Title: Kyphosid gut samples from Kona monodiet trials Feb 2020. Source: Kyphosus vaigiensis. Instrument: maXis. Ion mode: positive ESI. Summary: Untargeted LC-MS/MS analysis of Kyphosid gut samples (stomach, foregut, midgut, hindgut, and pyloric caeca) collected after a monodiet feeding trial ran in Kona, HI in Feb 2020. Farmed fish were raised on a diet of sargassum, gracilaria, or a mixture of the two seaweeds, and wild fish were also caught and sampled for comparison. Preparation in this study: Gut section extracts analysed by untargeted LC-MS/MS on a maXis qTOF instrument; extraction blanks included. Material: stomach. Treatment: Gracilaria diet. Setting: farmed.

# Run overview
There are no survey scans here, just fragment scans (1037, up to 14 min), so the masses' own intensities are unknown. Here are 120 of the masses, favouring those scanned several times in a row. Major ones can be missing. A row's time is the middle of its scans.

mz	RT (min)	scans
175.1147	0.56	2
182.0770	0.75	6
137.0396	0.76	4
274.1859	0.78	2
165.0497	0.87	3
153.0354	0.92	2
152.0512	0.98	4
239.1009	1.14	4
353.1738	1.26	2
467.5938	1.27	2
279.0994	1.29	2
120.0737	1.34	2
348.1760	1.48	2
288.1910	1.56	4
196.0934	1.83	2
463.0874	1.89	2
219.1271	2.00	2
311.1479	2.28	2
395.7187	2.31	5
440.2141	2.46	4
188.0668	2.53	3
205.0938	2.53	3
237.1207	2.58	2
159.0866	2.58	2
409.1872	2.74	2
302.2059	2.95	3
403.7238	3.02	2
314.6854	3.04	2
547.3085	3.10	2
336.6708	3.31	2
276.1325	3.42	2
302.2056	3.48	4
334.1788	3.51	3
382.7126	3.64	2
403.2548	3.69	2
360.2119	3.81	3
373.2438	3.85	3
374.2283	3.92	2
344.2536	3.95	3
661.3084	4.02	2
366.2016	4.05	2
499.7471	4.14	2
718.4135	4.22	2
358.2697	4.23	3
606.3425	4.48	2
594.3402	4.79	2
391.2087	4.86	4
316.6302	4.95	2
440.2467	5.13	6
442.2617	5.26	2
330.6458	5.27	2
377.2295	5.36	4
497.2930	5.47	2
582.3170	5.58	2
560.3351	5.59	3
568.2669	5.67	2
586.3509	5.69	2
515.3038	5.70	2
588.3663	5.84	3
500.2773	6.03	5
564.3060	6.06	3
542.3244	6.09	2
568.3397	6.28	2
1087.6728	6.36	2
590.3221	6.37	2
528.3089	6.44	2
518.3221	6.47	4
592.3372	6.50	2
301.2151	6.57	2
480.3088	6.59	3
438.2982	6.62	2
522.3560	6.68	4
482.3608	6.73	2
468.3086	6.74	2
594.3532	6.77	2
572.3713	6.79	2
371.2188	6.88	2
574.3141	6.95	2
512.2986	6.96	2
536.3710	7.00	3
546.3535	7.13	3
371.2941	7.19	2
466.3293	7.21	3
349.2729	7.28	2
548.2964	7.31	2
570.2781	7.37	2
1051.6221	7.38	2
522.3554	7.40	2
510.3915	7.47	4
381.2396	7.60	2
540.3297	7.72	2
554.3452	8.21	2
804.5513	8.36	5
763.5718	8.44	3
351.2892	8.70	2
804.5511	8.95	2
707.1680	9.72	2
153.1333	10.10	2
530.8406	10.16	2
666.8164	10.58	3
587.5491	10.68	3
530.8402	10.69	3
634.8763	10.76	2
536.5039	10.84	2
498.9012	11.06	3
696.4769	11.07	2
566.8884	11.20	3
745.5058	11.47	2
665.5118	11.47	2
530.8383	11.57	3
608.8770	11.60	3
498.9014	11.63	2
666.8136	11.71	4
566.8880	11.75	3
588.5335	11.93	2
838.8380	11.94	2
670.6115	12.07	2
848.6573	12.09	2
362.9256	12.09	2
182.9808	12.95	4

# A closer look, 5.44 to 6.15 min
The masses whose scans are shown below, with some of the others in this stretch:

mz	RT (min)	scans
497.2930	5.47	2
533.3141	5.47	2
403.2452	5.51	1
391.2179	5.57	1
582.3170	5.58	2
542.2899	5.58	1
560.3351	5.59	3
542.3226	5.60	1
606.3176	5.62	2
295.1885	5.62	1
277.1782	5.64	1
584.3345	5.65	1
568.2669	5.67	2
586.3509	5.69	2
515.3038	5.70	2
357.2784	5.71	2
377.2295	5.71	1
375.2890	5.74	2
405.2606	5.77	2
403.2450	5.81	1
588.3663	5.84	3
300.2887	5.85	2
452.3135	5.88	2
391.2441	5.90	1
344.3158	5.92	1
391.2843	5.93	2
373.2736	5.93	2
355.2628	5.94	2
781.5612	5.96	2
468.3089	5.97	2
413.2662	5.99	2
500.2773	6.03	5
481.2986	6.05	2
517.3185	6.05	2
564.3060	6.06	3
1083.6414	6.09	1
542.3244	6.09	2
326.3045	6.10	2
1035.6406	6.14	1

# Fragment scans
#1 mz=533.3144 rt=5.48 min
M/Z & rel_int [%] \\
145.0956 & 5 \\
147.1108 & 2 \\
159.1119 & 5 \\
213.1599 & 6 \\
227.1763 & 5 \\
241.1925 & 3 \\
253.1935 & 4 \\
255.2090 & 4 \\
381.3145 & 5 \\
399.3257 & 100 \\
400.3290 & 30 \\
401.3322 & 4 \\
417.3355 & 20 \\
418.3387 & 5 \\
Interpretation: Ion C27H49O8S+, likely [M+H]+ of C27H48O8S; structure open. Estimated probability 0.96. Class: Steroids and steroid derivatives.
Peak assignments:
255.2090 C19H27+
399.3257 C24H47O2S+
Ranked candidates for C27H48O8S [M+H]+:
0.25 5b-Cyprinol sulfate, CC(CCCC(CO)COS(=O)(=O)O)C1CCC2C3C(O)CC4CC(O)CCC4(C)C3CC(O)C12C
0.09 CC(CCCC(CO)CO)C1CCC2C3C(O)CC4CC(OS(=O)(=O)O)CCC4(C)C3CC(O)C12C
0.03 CC(CO)C(CCC(C)C1CCC2C3C(O)CC4CC(O)CCC4(C)C3CC(O)C12C)OS(=O)(=O)O (in silico)
0.63 something else

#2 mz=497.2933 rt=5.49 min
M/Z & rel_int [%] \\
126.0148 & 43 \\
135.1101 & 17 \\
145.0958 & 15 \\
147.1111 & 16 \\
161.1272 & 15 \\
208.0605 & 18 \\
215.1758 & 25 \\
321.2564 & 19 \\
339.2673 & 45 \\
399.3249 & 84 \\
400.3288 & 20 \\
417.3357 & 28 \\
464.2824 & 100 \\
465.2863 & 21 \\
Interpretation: Ion formula C27H45O6S+; adduct and structure open. A better scan would help confirm this. Some main peaks are unassigned, so the spectrum may be mixed.

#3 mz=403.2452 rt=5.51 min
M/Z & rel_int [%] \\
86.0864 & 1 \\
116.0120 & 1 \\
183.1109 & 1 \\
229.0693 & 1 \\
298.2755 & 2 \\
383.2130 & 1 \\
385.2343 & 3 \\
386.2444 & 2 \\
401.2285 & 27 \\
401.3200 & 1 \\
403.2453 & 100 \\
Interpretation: Ion formula C22H36NaO5+; adduct and structure open. A better scan would help confirm this.

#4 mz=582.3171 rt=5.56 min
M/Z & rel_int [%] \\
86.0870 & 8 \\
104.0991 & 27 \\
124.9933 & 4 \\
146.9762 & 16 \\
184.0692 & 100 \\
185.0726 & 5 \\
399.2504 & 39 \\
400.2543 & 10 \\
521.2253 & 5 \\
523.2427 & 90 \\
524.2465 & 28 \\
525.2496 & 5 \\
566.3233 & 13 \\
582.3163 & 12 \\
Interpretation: Ion formula C28H50NNaO8P+; adduct and structure open.

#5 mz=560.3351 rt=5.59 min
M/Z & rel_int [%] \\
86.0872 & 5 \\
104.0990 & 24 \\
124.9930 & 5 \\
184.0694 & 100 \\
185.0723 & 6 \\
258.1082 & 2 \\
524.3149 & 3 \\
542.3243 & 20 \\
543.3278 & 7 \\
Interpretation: Ion formula C28H51NO8P+; adduct and structure open. A better scan would help confirm this.

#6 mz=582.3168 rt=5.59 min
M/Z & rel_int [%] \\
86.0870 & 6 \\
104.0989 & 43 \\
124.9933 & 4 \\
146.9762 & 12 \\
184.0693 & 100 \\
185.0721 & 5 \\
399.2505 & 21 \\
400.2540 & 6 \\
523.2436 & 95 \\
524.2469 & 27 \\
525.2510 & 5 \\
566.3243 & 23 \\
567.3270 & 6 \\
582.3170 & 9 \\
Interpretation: Ion formula C28H50NNaO8P+; adduct and structure open.

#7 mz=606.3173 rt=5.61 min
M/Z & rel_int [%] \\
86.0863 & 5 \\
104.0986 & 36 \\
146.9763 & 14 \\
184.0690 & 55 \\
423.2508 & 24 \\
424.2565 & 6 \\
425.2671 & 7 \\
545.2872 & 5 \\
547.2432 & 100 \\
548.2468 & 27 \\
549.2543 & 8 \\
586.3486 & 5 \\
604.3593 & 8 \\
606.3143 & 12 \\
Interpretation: Ion formula C30H50NNaO8P+; adduct and structure open. Another ion of the same compound would help confirm this.

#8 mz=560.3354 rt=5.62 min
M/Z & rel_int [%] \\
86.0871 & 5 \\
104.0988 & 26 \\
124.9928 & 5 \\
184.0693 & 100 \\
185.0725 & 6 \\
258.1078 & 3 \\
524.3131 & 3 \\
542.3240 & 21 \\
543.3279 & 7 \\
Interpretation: Ion formula C28H51NO8P+; adduct and structure open. A better scan would help confirm this.

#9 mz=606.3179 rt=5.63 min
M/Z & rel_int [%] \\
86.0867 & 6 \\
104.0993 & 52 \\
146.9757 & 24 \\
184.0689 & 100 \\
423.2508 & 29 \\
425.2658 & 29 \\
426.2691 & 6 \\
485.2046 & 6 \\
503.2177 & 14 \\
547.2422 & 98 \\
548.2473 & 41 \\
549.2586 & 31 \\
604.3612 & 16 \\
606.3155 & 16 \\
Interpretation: Ion formula probably C30H50NNaO8P+. Another ion of the same compound would help confirm this.

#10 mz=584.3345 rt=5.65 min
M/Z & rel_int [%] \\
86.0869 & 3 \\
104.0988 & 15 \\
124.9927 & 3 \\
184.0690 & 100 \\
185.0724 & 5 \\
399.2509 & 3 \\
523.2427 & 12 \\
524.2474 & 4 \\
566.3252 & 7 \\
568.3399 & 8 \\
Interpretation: Ion formula probably C30H51NO8P+.

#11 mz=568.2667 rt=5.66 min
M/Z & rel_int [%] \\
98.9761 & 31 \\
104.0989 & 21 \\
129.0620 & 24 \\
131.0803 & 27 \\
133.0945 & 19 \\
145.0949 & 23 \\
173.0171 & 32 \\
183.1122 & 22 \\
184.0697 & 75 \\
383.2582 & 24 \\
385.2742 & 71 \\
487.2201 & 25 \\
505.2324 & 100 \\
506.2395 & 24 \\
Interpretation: Unknown.

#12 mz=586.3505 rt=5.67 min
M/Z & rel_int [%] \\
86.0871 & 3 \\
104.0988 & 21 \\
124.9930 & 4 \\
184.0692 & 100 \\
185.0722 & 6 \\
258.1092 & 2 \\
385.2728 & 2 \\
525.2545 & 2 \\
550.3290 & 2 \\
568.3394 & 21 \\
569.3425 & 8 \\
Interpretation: Ion formula C30H53NO8P+; adduct and structure open.

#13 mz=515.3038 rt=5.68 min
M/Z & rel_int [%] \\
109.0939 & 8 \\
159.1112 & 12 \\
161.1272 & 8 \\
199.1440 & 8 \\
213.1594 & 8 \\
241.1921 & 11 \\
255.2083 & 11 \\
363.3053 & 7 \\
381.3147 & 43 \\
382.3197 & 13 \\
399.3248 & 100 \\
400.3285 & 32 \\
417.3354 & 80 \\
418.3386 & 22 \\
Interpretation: Ion formula C27H47O7S+; adduct and structure open. A better scan would help confirm this. Some main peaks are unassigned, so the spectrum may be mixed.

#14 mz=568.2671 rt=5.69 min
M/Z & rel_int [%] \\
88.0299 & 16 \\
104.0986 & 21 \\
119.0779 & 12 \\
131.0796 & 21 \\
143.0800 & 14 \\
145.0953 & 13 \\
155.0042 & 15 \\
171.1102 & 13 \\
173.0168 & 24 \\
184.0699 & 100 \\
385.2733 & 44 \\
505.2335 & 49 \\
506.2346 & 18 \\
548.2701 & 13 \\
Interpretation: No confident match or formula.

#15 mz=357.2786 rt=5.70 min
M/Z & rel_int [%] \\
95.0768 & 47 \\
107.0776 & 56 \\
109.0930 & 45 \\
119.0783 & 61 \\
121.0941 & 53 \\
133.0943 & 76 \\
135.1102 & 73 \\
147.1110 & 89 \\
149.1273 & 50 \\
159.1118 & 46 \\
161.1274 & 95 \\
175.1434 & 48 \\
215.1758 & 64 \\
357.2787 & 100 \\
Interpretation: Ion formula C24H37O2+; adduct and structure open. Some main peaks are unassigned, so the spectrum may be mixed.

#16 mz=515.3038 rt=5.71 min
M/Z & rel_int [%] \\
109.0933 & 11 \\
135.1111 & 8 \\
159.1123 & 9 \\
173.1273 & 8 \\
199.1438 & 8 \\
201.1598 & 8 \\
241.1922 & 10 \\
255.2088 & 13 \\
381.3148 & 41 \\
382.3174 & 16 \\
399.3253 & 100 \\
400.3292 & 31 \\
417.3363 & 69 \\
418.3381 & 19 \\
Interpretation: Ion formula C27H47O7S+; adduct and structure open. A better scan would help confirm this.

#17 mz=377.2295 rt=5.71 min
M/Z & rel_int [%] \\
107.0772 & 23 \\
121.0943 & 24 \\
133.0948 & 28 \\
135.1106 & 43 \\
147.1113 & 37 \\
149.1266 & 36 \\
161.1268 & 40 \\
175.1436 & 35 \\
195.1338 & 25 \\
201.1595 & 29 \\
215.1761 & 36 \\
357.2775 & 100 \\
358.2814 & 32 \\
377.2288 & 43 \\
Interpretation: Ion formula C20H34NaO5+; adduct and structure open. A better scan would help confirm this. Some main peaks are unassigned, so the spectrum may be mixed.

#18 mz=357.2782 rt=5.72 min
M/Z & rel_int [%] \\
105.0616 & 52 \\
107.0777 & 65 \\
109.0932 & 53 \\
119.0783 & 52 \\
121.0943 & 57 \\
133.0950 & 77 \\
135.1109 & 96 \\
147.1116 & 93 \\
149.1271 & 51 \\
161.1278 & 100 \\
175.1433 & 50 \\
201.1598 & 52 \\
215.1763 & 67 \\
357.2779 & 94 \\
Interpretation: Ion formula probably C24H37O2+. A better scan would help confirm this. Some main peaks are unassigned, so the spectrum may be mixed.

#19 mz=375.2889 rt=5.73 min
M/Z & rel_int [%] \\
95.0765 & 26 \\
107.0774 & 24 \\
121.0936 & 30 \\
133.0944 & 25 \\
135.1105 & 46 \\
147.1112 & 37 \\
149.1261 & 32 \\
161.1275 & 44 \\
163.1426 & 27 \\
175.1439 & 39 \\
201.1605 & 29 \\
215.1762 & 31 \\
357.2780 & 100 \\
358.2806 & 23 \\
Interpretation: Ion C24H39O3+, likely [M+H]+ of C24H38O3; structure open. Some main peaks are unassigned, so the spectrum may be mixed.

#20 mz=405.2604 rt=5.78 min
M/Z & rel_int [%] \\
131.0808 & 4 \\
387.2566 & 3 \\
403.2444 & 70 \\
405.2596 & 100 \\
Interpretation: Ion formula probably C22H38NaO5+. A better scan would help confirm this.

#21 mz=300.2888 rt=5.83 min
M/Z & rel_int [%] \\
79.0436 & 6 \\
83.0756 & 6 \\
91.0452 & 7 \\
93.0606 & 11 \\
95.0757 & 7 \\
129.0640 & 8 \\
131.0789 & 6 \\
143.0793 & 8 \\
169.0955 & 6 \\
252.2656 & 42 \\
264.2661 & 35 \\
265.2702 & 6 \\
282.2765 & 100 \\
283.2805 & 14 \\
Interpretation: Ion C18H38NO2+, likely [M+H]+ of C18H37NO2; structure open.

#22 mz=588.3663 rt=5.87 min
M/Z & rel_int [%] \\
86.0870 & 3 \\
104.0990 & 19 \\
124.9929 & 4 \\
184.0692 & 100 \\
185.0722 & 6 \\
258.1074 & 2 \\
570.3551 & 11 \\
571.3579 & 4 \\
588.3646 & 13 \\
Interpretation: Ion formula probably C30H55NO8P+.

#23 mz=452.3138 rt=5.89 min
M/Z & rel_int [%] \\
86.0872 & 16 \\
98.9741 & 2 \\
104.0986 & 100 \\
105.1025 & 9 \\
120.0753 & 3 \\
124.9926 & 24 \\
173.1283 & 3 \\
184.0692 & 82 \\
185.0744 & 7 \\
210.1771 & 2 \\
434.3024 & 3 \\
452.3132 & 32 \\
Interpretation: Ion formula C22H47NO6P+; adduct and structure open. A better scan would help confirm this. Some main peaks are unassigned, so the spectrum may be mixed.

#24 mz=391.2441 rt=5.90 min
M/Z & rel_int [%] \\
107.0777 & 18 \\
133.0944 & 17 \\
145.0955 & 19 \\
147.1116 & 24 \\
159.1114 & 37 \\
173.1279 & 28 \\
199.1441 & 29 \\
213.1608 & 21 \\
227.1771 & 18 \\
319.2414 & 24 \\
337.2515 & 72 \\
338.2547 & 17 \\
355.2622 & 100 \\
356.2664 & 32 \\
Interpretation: By mass alone: 173.1279 C8H17N2O2+, 159.1114 C7H15N2O2+, 147.1116 C6H15N2O2+.

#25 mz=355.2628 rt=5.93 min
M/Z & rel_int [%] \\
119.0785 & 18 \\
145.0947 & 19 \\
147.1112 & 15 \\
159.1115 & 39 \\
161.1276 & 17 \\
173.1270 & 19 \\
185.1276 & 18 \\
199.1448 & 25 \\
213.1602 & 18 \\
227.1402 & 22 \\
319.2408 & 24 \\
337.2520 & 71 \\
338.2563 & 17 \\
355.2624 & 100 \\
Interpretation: Ion formula C24H35O2+; adduct and structure open. Some main peaks are unassigned, so the spectrum may be mixed.

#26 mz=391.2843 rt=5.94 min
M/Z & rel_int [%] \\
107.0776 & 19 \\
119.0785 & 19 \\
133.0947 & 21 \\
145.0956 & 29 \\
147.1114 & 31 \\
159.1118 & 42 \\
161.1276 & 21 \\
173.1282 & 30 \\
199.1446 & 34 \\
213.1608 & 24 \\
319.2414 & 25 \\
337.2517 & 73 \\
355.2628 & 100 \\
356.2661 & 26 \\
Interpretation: Ion formula C24H39O4+; adduct and structure open. Some main peaks are unassigned, so the spectrum may be mixed.

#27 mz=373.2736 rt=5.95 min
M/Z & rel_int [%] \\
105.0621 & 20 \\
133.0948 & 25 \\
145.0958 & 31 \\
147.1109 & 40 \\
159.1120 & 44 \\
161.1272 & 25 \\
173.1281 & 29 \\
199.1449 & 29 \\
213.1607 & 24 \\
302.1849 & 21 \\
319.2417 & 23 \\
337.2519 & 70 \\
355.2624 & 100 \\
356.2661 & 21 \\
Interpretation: Ion C24H37O3+, likely [M+H]+ of C24H36O3; structure open. Some main peaks are unassigned, so the spectrum may be mixed.

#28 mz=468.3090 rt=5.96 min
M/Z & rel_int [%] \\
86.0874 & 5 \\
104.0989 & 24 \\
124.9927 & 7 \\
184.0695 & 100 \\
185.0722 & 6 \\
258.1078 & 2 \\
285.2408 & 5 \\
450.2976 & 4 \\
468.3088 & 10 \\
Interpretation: Ion formula C22H47NO7P+; adduct and structure open. A better scan would help confirm this.

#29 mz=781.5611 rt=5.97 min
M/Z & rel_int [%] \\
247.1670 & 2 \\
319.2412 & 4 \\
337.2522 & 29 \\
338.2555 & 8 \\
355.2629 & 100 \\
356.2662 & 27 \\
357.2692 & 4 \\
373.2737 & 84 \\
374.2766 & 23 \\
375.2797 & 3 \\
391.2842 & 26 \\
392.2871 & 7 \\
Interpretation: Ion formula probably C48H77O8+. Another ion of the same compound would help confirm this.

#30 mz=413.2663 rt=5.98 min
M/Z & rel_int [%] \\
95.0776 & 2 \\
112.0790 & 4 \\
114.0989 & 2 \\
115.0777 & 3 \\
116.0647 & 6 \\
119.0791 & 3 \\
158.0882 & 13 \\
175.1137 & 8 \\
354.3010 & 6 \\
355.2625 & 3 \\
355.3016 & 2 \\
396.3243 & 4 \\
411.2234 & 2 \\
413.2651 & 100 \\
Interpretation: Ion formula probably C24H38NaO4+. A better scan would help confirm this.

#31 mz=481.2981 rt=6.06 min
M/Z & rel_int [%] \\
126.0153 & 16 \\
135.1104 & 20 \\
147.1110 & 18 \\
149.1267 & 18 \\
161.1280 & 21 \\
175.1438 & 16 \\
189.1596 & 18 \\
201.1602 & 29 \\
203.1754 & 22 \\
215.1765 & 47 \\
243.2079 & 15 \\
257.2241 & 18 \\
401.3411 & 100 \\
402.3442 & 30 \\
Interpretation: Ion formula probably C27H45O5S+. Another ion of the same compound would help confirm this. Some main peaks are unassigned, so the spectrum may be mixed.

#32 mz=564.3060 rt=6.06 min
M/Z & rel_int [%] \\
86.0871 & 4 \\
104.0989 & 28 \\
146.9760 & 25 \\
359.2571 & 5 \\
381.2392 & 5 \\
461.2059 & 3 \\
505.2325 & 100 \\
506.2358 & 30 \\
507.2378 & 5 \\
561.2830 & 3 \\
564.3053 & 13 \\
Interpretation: Ion formula C28H48NNaO7P+; adduct and structure open.

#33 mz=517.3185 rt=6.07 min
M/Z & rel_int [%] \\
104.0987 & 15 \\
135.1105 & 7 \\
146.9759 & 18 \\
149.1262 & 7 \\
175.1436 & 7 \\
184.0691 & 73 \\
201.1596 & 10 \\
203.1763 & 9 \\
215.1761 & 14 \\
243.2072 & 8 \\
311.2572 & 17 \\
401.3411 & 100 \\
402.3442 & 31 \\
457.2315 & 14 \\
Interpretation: Ion formula C27H49O7S+; adduct and structure open. A better scan would help confirm this. Some main peaks are unassigned, so the spectrum may be mixed.

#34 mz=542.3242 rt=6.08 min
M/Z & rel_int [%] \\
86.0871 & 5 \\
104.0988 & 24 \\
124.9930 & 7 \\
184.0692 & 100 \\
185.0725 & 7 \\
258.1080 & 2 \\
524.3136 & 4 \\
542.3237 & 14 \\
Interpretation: Ion formula C28H49NO7P+; adduct and structure open.

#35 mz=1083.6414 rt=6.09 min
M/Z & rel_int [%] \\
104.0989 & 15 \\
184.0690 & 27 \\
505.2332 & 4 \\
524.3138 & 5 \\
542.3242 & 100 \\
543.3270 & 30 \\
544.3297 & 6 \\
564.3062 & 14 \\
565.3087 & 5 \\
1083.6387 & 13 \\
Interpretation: Ion formula probably C56H97N2O14P2+. Some main peaks are unassigned, so the spectrum may be mixed.

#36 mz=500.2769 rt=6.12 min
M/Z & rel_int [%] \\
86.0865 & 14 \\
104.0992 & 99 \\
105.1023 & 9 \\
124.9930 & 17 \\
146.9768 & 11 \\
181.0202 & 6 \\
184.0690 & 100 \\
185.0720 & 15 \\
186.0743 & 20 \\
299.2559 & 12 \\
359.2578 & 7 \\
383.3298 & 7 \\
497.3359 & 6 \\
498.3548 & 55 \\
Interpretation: Ion formula probably C25H43NO7P+. A better scan would help confirm this. Some main peaks are unassigned, so the spectrum may be mixed.

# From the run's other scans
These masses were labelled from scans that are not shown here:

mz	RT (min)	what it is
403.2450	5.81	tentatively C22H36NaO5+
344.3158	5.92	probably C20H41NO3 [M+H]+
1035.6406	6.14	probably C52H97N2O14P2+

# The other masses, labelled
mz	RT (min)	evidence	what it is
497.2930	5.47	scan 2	probably C27H45O6S+ (the spectrum may be mixed)
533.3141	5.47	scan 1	probably C27H48O8S [M+H]+
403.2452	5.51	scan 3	probably C22H36NaO5+
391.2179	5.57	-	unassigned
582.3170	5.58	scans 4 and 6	probably C28H50NNaO8P+
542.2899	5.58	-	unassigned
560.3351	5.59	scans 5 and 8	probably C28H51NO8P+
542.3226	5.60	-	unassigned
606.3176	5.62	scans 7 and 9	probably C30H50NNaO8P+
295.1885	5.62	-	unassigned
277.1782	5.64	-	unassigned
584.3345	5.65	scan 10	tentatively C30H51NO8P+
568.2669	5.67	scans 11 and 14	unassigned
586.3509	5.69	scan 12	probably C30H53NO8P+
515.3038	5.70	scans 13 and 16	probably C27H47O7S+ (the spectrum may be mixed)
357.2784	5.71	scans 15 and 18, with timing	probably [M+H-H2O]+ of the molecule that gives 375.2890 (C24H38O3)
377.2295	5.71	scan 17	probably C20H34NaO5+ (the spectrum may be mixed)
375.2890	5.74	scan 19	probably C24H38O3 [M+H]+ (the spectrum may be mixed)
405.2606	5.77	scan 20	tentatively C22H38NaO5+
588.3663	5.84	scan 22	tentatively C30H55NO8P+
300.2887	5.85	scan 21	probably C18H37NO2 [M+H]+
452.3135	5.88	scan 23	probably C22H47NO6P+ (the spectrum may be mixed)
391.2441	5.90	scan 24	unassigned
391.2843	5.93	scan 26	probably C24H39O4+ (the spectrum may be mixed)
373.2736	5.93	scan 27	probably C24H36O3 [M+H]+ (the spectrum may be mixed)
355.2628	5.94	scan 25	probably C24H35O2+ (the spectrum may be mixed)
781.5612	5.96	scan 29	tentatively C48H77O8+
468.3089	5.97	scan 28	probably C22H47NO7P+
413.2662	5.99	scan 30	tentatively C24H38NaO4+
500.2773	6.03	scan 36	tentatively C25H43NO7P+ (the spectrum may be mixed)
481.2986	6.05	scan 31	tentatively C27H45O5S+ (the spectrum may be mixed)
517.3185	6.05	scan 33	probably C27H49O7S+ (the spectrum may be mixed)
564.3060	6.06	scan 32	probably C28H48NNaO7P+
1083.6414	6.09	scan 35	tentatively C56H97N2O14P2+ (the spectrum may be mixed)
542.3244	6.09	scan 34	probably C28H49NO7P+
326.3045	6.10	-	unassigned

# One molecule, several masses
- At 5.74 min, 2 masses probably come from one molecule, C24H38O3: 375.2890 [M+H]+ and 357.2784 [M+H-H2O]+.